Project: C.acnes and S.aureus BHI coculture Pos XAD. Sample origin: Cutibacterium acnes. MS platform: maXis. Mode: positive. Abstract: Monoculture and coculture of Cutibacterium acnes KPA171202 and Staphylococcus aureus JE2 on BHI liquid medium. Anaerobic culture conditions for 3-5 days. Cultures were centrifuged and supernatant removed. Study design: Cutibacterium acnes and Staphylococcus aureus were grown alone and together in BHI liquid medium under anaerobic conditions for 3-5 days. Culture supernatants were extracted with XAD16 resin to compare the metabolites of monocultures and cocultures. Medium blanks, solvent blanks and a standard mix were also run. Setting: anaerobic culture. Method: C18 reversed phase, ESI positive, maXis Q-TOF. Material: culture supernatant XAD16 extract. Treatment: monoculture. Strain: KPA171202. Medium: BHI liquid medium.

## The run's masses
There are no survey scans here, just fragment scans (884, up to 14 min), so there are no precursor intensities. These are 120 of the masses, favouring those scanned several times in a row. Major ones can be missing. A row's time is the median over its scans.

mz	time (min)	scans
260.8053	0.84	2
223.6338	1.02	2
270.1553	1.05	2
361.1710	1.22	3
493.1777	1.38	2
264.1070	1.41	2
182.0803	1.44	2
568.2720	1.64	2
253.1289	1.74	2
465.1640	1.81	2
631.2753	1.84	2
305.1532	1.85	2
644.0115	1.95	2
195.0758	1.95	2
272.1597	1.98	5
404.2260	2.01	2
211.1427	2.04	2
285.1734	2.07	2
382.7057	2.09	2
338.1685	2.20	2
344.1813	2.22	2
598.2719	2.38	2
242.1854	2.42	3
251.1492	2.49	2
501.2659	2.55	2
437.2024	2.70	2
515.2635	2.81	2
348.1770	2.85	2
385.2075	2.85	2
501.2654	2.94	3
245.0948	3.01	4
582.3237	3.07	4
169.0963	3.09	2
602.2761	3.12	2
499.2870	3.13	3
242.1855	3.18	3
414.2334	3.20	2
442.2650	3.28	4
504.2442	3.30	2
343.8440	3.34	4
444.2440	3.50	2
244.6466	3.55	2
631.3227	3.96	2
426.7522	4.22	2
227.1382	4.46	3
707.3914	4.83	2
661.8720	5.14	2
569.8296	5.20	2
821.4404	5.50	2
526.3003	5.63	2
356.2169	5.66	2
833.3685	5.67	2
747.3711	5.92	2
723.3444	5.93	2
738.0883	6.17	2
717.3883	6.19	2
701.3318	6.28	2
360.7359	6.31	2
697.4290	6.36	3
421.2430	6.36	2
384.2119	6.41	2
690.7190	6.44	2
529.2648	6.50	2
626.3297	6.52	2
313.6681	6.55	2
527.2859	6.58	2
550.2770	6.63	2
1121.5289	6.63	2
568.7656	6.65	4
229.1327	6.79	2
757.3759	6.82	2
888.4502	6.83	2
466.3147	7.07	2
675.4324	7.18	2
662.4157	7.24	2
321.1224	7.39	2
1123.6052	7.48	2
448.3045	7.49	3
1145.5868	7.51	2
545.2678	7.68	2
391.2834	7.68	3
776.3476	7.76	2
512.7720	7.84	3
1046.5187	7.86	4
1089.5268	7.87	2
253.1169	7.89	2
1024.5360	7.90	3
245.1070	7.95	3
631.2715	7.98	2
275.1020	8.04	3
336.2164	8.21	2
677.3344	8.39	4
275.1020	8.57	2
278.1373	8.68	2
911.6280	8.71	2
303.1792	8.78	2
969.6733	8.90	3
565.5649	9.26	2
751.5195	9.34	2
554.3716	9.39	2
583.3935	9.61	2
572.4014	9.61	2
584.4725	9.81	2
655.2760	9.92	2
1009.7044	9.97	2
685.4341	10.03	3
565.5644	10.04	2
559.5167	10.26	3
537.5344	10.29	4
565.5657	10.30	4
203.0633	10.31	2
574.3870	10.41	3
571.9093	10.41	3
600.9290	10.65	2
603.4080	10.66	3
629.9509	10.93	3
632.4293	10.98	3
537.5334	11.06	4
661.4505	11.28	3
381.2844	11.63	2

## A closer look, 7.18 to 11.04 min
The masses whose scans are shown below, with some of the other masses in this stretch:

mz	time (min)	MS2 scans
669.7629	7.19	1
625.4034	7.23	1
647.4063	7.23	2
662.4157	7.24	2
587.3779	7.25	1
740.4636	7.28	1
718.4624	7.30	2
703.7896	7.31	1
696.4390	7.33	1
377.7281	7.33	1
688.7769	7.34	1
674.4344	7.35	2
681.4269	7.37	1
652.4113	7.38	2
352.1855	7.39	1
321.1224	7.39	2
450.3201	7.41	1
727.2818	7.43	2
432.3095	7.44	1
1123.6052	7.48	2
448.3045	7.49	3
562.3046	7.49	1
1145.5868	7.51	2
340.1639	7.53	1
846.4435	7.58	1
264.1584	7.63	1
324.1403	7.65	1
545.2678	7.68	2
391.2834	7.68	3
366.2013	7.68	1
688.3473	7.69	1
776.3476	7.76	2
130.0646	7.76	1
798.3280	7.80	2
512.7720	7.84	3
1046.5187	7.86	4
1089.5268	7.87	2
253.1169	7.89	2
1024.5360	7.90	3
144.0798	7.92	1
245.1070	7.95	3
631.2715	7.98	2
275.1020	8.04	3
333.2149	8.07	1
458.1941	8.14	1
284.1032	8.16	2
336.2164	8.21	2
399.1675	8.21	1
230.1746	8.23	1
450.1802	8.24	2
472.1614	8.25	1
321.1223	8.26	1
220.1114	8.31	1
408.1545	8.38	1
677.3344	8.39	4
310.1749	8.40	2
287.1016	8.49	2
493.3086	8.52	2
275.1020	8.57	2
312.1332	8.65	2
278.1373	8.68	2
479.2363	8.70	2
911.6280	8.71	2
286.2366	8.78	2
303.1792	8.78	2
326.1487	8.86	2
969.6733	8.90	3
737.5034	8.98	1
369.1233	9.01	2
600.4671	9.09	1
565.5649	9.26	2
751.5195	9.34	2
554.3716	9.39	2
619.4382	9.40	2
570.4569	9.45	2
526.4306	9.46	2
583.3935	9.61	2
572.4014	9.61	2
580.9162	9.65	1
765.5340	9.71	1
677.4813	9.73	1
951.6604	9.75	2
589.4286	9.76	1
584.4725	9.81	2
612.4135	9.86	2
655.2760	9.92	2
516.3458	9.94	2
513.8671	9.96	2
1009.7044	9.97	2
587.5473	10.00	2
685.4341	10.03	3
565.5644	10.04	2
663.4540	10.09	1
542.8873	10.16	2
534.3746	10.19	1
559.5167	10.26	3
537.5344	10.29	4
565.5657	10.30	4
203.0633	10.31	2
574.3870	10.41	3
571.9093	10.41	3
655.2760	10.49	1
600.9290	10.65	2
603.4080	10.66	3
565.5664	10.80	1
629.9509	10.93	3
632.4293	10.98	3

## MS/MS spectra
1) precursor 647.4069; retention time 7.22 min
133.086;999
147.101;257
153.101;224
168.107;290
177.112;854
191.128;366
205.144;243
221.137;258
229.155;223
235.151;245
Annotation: Fragments with one fitting formula: 147.101 C7H15O3+, 133.086 C6H13O3+. Commonly read as 133.086 (polyethylene glycol unit), though other structures fit.

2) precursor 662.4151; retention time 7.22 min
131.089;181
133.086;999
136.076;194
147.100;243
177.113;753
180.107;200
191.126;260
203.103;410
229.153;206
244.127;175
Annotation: Fragments with one fitting formula: 136.076 C8H10NO+, 133.086 C6H13O3+. Commonly read as 136.076 (tyrosine immonium), 133.086 (polyethylene glycol unit), though other structures fit.

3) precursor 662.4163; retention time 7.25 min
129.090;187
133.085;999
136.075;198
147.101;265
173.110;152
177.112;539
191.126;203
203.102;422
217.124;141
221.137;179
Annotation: Fragments with one fitting formula: 147.101 C7H15O3+, 136.075 C8H10NO+. Commonly read as 136.075 (tyrosine immonium), though other structures fit.

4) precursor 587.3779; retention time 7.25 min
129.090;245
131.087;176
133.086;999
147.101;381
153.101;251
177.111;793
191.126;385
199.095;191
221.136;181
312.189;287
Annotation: Fragments with one fitting formula: 133.086 C6H13O3+. Commonly read as 133.086 (polyethylene glycol unit), though other structures fit.

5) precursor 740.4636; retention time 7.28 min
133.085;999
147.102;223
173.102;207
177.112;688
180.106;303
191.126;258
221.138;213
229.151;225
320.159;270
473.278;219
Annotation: Fragments with one fitting formula: 147.102 C7H15O3+.

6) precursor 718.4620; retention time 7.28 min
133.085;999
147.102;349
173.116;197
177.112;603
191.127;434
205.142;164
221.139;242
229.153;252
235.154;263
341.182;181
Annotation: Fragments with one fitting formula: 147.102 C7H15O3+, 133.085 C6H13O3+. Commonly read as 133.085 (polyethylene glycol unit), though other structures fit.

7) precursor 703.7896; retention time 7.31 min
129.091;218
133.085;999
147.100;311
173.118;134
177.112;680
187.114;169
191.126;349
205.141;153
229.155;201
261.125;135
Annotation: Fragments with one fitting formula: 129.091 C7H13O2+.

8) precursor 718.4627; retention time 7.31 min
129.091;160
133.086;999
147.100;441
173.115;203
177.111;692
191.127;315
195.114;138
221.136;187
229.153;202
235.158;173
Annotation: Fragments with one fitting formula: 133.086 C6H13O3+, 129.091 C7H13O2+. Commonly read as 133.086 (polyethylene glycol unit), though other structures fit.

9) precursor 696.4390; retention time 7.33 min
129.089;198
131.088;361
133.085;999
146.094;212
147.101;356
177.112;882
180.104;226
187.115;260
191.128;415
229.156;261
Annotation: [M+NH4]+ of C30H62O16; a weak lead is HO-PEG15-OH, OCCOCCOCCOCCOCCOCCOCCOCCOCCOCCOCCOCCOCCOCCOCCO or something close to it. (p = 0.52).
Candidates for C30H62O16 [M+NH4]+, with the chance of each: 0.44 HO-PEG15-OH, OCCOCCOCCOCCOCCOCCOCCOCCOCCOCCOCCOCCOCCOCCOCCO | 0.56 none of these
Peak formulas, by exact mass: m/z 133.085 C6H13O3+ | m/z 147.101 C7H15O3+ | m/z 177.112 C8H17O4+ | m/z 191.128 C9H19O4+

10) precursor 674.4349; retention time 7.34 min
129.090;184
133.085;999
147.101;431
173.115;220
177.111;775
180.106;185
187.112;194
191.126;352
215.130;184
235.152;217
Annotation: No confident match or formula.

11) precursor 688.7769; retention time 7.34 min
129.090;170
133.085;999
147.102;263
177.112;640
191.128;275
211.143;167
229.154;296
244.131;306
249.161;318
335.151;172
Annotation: Fragments with one fitting formula: 147.102 C7H15O3+, 133.085 C6H13O3+, 129.090 C7H13O2+. Commonly read as 133.085 (polyethylene glycol unit), though other structures fit.

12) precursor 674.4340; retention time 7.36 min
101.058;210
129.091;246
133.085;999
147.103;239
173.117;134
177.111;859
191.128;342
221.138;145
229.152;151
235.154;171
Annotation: Fragments with one fitting formula: 173.117 C9H17O3+, 133.085 C6H13O3+, 129.091 C7H13O2+. Commonly read as 133.085 (polyethylene glycol unit), though other structures fit.

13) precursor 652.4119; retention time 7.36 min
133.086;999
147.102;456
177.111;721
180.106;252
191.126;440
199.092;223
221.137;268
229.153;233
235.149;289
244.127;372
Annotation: Fragments with one fitting formula: 133.086 C6H13O3+. Commonly read as 133.086 (polyethylene glycol unit), though other structures fit.

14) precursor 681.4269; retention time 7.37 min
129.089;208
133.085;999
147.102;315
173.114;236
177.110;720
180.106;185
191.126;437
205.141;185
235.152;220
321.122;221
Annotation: Fragments with one fitting formula: 147.102 C7H15O3+.

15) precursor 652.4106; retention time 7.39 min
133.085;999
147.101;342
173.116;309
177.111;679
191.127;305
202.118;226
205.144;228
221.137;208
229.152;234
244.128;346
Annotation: [M+NH4]+ of C28H58O15; a weak lead is HO-PEG14-OH, OCCOCCOCCOCCOCCOCCOCCOCCOCCOCCOCCOCCOCCOCCO or something close to it. (p = 0.64).
Candidates for C28H58O15 [M+NH4]+, with the chance of each: 0.47 HO-PEG14-OH, OCCOCCOCCOCCOCCOCCOCCOCCOCCOCCOCCOCCOCCOCCO | 0.53 none of these
Peak formulas, by exact mass: m/z 133.085 C6H13O3+ | m/z 147.101 C7H15O3+ | m/z 173.116 C9H17O3+ | m/z 177.111 C8H17O4+ | m/z 191.127 C9H19O4+ | m/z 221.137 C10H21O5+

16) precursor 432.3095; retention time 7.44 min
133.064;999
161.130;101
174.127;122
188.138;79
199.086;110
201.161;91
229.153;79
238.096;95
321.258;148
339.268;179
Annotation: Composition C26H42NO4+; not identified further. (p = 0.99).
Peak formulas, by exact mass: m/z 133.064 C9H9O+ | m/z 174.127 C12H16N+ | m/z 339.268 C24H35O+

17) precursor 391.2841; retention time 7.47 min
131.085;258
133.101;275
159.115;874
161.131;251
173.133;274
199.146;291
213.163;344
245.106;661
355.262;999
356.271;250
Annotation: Ion C24H39O4+, likely [M+H]+ of C24H38O4; structure open.

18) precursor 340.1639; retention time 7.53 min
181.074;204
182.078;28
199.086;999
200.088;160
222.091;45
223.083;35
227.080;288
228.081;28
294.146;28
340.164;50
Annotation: Ion C19H22N3O3+, likely [M+H]+ of C19H21N3O3; structure open. (p = 0.91). Class: Harmala alkaloids.
Candidates for C19H21N3O3 [M+H]+, with the chance of each: 0.34 CCC(C)C(NC(=O)c1cc2c([nH]c3ccccc32)c(C)n1)C(=O)O | 0.23 Cc1nc(C(=O)NC(CC(C)C)C(=O)O)cc2c1[nH]c1ccccc12 | 0.43 none of these
Peak formulas, by exact mass: m/z 181.074 C9H11NO3+• | m/z 199.086 C12H11N2O+ | m/z 222.091 C15H12NO+ | m/z 227.080 C13H11N2O2+ | m/z 340.164 C19H22N3O3+ (precursor)

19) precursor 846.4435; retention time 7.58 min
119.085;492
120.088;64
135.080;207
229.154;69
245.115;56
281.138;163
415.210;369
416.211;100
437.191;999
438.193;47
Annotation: Fragments with one fitting formula: 135.080 C9H11O+, 119.085 C9H11+.

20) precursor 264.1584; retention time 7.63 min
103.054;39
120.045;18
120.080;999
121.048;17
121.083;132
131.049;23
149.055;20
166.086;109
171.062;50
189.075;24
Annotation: Tentative composition C15H22NO3+. This spectrum alone may not be enough to confirm it. (p = 0.64).
Candidates for C15H21NO3 [M+H]+, with the chance of each: 0.15 Phe-C6:0, CCCCCC(=O)NC(Cc1ccccc1)C(=O)O | 0.04 2-(4-methylpentanoylamino)-3-phenylpropanoic acid, CC(C)CCC(=O)NC(Cc1ccccc1)C(=O)O | 0.81 none of these
Peak formulas, by exact mass: m/z 120.080 C8H10N+ | m/z 166.086 C9H12NO2+

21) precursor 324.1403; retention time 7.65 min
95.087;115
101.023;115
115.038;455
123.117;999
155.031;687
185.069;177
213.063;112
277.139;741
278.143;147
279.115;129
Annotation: Ion C14H23NNaO6+, likely [M+Na]+ of C14H23NO6; structure open. (p = 0.81).
Peak formulas, by exact mass: m/z 101.023 C4H5O3+ | m/z 115.038 C5H7O3+ | m/z 123.117 C9H15+ | m/z 155.031 C5H8NaO4+ | m/z 213.063 C9H11NO5+•

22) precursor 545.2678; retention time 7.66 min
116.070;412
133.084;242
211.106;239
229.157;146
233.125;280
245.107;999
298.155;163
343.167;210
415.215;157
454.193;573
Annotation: Fragments with one fitting formula: 116.070 C5H10NO2+.

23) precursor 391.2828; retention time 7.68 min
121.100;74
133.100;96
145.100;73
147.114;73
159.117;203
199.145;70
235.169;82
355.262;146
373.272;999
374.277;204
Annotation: [M+H]+ of C24H38O4; a weak lead is CC(CCC(=O)O)C1CCC2C3CC(=O)C4CC(O)CCC4(C)C3CCC12C or something close to it. (p = 0.58).
Candidates for C24H38O4 [M+H]+, with the chance of each: 0.27 CC(CCC(=O)O)C1CCC2C3CC(=O)C4CC(O)CCC4(C)C3CCC12C | 0.06 3a,7k-chenodeoxy-cholic-acid, CC(CCC(=O)O)C1CCC2C3C(=O)CC4CC(O)CCC4(C)C3CCC12C | 0.04 3beta-Hydroxy-11-oxo-5beta-cholan-24-oic Acid, CC(CCC(=O)O)C1CCC2C3CCC4CC(O)CCC4(C)C3C(=O)CC12C | 0.63 none of these
Peak formulas, by exact mass: m/z 121.100 C9H13+ | m/z 133.100 C10H13+ | m/z 145.100 C11H13+ | m/z 159.117 C12H15+ | m/z 235.169 C15H23O2+ | m/z 355.262 C24H35O2+ | m/z 373.272 C24H37O3+

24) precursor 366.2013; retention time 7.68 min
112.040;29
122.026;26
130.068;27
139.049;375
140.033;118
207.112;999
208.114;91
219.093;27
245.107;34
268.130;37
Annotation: Ion C18H28N3O5+, likely [M+H]+ of C18H27N3O5; structure open. (p = 0.91). Class: Carboxylic acids and derivatives. This scan alone may not settle the call.
Peak formulas, by exact mass: m/z 207.112 C11H15N2O2+

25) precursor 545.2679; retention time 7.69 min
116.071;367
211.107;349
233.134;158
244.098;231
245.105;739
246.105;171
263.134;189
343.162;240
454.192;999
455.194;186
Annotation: Fragments with one fitting formula: 116.071 C5H10NO2+.

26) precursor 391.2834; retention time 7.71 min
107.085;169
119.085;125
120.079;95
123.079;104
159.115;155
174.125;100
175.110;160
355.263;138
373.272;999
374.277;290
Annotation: [M+H]+ of C24H38O4; a weak lead is CC(CCC(=O)O)C1CCC2C3CC(=O)C4CC(O)CCC4(C)C3CCC12C or something close to it. (p = 0.56). Class: Steroids and steroid derivatives.
Candidates for C24H38O4 [M+H]+, with the chance of each: 0.26 CC(CCC(=O)O)C1CCC2C3CC(=O)C4CC(O)CCC4(C)C3CCC12C | 0.06 3a,7k-chenodeoxy-cholic-acid, CC(CCC(=O)O)C1CCC2C3C(=O)CC4CC(O)CCC4(C)C3CCC12C | 0.04 3beta-Hydroxy-11-oxo-5beta-cholan-24-oic Acid, CC(CCC(=O)O)C1CCC2C3CCC4CC(O)CCC4(C)C3C(=O)CC12C | 0.64 none of these
Peak formulas, by exact mass: m/z 107.085 C8H11+ | m/z 119.085 C9H11+ | m/z 123.079 C8H11O+ | m/z 175.110 C12H15O+ | m/z 355.263 C24H35O2+ | m/z 373.272 C24H37O3+

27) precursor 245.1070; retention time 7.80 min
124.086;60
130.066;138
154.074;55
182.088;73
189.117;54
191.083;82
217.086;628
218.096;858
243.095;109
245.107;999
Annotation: Ion C17H13N2+, likely [M+H]+ of C17H12N2; structure open. This scan alone may not settle the call. (p = 0.84).
Peak formulas, by exact mass: m/z 130.066 C9H8N+ | m/z 218.096 C16H12N+ | m/z 245.107 C17H13N2+ (precursor)

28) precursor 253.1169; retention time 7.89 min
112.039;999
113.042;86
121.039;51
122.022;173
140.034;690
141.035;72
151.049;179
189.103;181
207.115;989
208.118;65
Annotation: Fragments with one fitting formula: 140.034 C6H6NO3+, 112.039 C5H6NO2+.

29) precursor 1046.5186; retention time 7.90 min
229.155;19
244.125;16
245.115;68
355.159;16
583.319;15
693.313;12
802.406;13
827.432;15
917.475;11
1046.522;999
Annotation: Mass differences fit C5H7NO3 to 917.475.

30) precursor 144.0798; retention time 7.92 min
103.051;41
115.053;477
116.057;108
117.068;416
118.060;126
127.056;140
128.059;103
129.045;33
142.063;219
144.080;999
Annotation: Composition C10H10N+; not identified further. This scan alone may not settle the call.

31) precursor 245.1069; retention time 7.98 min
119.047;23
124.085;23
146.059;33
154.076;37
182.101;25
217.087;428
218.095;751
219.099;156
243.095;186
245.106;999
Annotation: Composition C17H13N2+; not identified further. This scan alone may not settle the call.

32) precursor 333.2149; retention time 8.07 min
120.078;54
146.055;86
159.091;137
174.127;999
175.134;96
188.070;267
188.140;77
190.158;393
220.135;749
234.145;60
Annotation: Fragments with one fitting formula: 174.127 C12H16N+, 159.091 C10H11N2+.

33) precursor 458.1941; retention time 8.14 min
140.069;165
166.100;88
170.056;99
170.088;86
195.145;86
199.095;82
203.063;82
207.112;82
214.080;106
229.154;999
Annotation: Unknown.

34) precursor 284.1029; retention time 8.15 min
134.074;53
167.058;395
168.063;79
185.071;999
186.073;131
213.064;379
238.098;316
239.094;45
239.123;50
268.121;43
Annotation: Ion C15H14N3O3+, likely [M+H]+ of C15H13N3O3; structure open. This scan alone may not settle the call. (p = 0.73).
Candidates for C15H13N3O3 [M+H]+, with the chance of each: 0.21 2-(9H-pyrido[3,4-b]indole-3-carbonylamino)propanoic acid, CC(NC(=O)c1cc2c(cn1)[nH]c1ccccc12)C(=O)O | 0.11 CC(NC(=O)c1nccc2c1[nH]c1ccccc12)C(=O)O (in silico) | 0.68 none of these
Peak formulas, by exact mass: m/z 167.058 C8H9NO3+• | m/z 185.071 C11H9N2O+

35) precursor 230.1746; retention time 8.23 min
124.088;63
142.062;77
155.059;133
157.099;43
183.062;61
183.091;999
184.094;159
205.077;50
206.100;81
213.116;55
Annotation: Tentative composition C12H24NO3+. Much of the strong signal is not assigned to this ion.

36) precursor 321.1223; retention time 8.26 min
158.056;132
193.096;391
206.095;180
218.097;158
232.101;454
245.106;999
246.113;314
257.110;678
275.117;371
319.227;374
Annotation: Ion C19H17N2O3+, likely [M+H]+ of C19H16N2O3; structure open.

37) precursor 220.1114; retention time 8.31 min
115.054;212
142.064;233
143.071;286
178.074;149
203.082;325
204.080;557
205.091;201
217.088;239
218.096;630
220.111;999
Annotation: Tentative composition C16H14N+. This spectrum alone may not be enough to confirm it.

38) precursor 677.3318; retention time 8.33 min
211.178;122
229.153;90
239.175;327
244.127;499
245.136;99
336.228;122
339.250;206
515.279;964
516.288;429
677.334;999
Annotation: Ion C30H54NaO15+, likely [M+Na]+ of C30H54O15; structure open. This scan alone may not settle the call. (p = 0.87).
Peak formulas, by exact mass: m/z 245.136 C10H22NaO5+ | m/z 336.228 C20H32O4+• | m/z 339.250 C18H36NaO4+ | m/z 515.279 C24H44NaO10+ | m/z 677.334 C30H54NaO15+ (precursor)

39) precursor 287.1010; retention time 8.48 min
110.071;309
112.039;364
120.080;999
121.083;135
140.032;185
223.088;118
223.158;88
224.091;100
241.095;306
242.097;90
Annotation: Ion C15H15N2O4+, likely [M+H]+ of C15H14N2O4; structure open. This scan alone may not settle the call. (p = 0.72).
Peak formulas, by exact mass: m/z 112.039 C5H6NO2+ | m/z 120.080 C8H10N+ | m/z 241.095 C14H13N2O2+

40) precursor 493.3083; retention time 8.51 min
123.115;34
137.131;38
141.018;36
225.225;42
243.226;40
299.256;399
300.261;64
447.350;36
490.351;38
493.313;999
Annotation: Fragments with one fitting formula: 141.018 C6H5O4+.

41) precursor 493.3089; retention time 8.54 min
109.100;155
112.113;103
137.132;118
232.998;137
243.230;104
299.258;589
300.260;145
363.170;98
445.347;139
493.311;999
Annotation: Fragments with one fitting formula: 137.132 C10H17+.

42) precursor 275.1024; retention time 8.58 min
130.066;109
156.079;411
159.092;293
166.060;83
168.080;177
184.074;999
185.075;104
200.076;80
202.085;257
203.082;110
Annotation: Fragments with one fitting formula: 159.092 C10H11N2+. Commonly read as 159.092 (tryptophan immonium), though other structures fit.

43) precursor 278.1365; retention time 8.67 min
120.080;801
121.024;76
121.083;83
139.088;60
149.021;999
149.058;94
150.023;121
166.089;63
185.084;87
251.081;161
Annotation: Tentative composition C15H20NO4+. This scan alone may not settle the call. Much of the strong signal is not assigned to this ion.

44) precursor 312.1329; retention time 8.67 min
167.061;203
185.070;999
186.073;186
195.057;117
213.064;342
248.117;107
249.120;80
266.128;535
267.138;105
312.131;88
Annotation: Ion C17H18N3O3+, likely [M+H]+ of C17H17N3O3; structure open. This scan alone may not settle the call. (p = 0.93).
Candidates for C17H17N3O3 [M+H]+, with the chance of each: 0.28 CC(C)C(NC(=O)c1cc2c(cn1)[nH]c1ccccc12)C(=O)O | 0.08 CC(C)C(NC(=O)c1nccc2c1[nH]c1ccccc12)C(=O)O (in silico) | 0.64 none of these
Peak formulas, by exact mass: m/z 185.070 C11H9N2O+ | m/z 248.117 C16H14N3+ | m/z 266.128 C16H16N3O+ | m/z 312.131 C17H18N3O3+ (precursor)

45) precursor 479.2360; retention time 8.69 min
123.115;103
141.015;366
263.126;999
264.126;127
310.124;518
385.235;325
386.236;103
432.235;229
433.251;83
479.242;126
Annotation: Ion C22H36N2NaO8+, likely [M+Na]+ of C22H36N2O8; structure open.

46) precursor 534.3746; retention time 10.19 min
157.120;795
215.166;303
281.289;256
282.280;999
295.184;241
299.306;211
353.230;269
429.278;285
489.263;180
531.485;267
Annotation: Unassigned.

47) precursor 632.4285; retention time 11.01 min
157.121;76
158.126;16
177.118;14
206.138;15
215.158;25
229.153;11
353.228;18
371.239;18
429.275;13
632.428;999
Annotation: Candidate ion formulas, none certain: C32H62N3O7S+ 0.41.

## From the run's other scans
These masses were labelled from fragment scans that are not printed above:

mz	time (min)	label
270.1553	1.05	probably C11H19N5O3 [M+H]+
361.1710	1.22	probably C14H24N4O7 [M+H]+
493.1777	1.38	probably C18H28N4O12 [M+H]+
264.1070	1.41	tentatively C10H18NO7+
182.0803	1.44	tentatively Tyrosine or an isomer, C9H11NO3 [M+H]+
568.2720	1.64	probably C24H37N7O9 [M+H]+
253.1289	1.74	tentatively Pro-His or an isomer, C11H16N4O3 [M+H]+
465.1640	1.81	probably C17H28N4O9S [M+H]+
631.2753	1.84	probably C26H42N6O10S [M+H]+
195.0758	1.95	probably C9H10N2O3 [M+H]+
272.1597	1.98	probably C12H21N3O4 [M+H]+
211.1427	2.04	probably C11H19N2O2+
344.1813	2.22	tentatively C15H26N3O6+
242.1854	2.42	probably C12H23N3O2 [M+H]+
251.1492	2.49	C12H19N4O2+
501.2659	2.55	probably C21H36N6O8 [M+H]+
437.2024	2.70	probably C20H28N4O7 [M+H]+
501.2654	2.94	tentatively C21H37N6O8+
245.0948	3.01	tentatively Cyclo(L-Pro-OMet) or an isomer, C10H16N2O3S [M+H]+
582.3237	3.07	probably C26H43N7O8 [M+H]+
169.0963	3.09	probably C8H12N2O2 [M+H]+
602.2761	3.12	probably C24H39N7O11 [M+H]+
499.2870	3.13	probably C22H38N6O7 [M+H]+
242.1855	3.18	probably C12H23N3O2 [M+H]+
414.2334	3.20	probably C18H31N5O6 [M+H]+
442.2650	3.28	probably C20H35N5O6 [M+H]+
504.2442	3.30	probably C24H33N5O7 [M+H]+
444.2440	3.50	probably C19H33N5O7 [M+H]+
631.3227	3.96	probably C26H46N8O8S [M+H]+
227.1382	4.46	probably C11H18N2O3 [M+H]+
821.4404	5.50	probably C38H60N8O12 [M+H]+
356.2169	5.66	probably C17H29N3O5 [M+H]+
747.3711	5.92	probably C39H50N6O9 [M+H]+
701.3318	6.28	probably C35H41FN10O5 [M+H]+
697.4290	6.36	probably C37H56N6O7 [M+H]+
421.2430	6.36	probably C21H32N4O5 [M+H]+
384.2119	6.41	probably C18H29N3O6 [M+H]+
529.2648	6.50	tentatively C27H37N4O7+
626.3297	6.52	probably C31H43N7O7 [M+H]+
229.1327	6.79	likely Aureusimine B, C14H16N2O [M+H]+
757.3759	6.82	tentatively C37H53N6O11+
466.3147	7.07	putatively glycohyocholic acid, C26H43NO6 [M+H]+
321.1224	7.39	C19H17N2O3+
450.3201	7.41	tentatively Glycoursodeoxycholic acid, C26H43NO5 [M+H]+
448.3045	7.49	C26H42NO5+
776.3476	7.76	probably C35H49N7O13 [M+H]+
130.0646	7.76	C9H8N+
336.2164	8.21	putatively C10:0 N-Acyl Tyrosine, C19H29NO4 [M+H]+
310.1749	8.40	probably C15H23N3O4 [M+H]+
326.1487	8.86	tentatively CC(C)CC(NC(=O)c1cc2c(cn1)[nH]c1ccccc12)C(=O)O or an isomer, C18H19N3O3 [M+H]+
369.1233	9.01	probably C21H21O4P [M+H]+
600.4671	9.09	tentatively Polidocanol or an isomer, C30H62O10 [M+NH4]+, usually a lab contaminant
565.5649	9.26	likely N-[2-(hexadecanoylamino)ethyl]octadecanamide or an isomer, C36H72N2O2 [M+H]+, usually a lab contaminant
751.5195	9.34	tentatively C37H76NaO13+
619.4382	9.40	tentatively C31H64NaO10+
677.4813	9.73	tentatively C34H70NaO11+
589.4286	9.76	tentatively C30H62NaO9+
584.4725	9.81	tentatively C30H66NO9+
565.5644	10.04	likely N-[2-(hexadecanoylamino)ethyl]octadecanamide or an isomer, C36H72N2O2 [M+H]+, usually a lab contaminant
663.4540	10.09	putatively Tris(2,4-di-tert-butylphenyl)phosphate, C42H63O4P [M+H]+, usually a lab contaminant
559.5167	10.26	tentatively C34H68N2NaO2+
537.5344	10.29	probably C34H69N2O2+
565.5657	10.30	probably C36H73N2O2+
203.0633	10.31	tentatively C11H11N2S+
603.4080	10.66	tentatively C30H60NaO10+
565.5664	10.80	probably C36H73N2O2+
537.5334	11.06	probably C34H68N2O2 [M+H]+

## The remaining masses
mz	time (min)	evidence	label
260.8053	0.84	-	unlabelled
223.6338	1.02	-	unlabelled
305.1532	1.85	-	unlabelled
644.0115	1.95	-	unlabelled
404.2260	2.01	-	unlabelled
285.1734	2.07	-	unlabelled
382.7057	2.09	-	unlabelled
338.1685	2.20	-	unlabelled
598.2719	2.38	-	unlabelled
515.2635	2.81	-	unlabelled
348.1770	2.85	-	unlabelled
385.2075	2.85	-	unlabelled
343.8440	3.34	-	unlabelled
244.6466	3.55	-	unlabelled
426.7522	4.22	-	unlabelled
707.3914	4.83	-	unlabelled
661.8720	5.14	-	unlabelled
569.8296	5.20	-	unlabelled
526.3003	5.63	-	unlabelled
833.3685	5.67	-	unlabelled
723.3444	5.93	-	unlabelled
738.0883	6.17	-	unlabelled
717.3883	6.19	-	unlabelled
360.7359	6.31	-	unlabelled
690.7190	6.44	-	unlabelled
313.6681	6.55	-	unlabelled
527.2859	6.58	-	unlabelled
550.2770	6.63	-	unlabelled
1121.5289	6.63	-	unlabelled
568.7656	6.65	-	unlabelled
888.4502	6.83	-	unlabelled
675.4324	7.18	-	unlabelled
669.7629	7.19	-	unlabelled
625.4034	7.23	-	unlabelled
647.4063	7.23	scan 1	unlabelled
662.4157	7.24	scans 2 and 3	unlabelled
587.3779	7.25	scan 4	unlabelled
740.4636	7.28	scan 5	unlabelled
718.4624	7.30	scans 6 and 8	unlabelled
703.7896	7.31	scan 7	unlabelled
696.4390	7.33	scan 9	tentatively HO-PEG15-OH or an isomer, C30H62O16 [M+NH4]+, usually a lab contaminant
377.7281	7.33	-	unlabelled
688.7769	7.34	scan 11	unlabelled
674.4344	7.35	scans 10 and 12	unlabelled
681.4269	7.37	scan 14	unlabelled
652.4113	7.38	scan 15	tentatively HO-PEG14-OH or an isomer, C28H58O15 [M+NH4]+, usually a lab contaminant
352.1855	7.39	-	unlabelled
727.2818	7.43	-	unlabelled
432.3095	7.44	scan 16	C26H42NO4+
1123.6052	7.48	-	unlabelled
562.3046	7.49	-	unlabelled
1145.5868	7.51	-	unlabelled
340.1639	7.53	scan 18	probably C19H21N3O3 [M+H]+
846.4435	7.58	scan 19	unlabelled
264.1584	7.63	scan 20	tentatively C15H22NO3+
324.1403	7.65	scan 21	probably C14H23NO6 [M+Na]+
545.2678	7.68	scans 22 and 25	unlabelled
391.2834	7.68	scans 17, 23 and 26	tentatively CC(CCC(=O)O)C1CCC2C3CC(=O)C4CC(O)CCC4(C)C3CCC12C or an isomer, C24H38O4 [M+H]+
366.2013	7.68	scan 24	probably C18H27N3O5 [M+H]+
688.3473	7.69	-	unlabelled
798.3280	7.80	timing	probably [M+Na]+ of the molecule that gives 776.3476 (C35H49N7O13)
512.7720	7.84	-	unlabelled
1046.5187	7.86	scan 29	unlabelled
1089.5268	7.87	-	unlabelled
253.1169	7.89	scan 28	unlabelled
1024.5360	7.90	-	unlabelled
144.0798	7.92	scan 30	probably C10H10N+
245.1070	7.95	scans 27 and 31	probably C17H12N2 [M+H]+
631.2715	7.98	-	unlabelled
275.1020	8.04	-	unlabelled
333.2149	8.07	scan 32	unlabelled
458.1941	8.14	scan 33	unlabelled
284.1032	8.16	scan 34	probably C15H13N3O3 [M+H]+
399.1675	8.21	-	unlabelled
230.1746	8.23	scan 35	tentatively C12H24NO3+ (the spectrum may be mixed)
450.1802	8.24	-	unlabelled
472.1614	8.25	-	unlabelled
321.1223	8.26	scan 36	probably C19H16N2O3 [M+H]+
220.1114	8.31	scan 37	tentatively C16H14N+
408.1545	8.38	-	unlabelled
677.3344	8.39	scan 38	probably C30H54O15 [M+Na]+
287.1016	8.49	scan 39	probably C15H14N2O4 [M+H]+
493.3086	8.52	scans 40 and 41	unlabelled
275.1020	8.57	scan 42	unlabelled
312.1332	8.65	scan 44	probably C17H17N3O3 [M+H]+
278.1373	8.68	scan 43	tentatively C15H20NO4+ (the spectrum may be mixed)
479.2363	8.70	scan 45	probably C22H36N2O8 [M+Na]+
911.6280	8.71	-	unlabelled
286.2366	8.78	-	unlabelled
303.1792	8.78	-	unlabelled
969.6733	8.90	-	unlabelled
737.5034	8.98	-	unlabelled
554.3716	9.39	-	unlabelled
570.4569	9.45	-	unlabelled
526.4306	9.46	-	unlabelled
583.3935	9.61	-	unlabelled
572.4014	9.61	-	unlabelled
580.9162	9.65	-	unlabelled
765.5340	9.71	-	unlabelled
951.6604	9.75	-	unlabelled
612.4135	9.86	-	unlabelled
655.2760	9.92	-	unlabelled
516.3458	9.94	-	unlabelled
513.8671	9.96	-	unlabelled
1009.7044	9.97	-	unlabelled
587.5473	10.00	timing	probably [M+Na]+ of the molecule that gives 565.5644 (likely N-[2-(hexadecanoylamino)ethyl]octadecanamide or an isomer), usually a lab contaminant
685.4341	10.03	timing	probably [M+Na]+ of the molecule that gives 663.4540 (putatively Tris(2,4-di-tert-butylphenyl)phosphate), usually a lab contaminant
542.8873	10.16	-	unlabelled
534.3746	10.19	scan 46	unlabelled
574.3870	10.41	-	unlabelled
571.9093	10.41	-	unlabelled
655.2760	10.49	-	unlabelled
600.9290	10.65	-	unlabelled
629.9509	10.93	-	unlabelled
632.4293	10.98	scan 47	unlabelled
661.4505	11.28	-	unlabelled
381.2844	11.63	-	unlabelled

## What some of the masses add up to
- At 7.76 min, 2 masses probably come from one molecule, C35H49N7O13: 776.3476 [M+H]+ and 798.3280 [M+Na]+.
- At 10.04 min, 2 masses probably come from one molecule, likely N-[2-(hexadecanoylamino)ethyl]octadecanamide or an isomer (C36H72N2O2), usually a lab contaminant: 565.5644 [M+H]+ and 587.5473 [M+Na]+.
- At 10.09 min, 2 masses probably come from one molecule, putatively Tris(2,4-di-tert-butylphenyl)phosphate (C42H63O4P), usually a lab contaminant: 663.4540 [M+H]+ and 685.4341 [M+Na]+.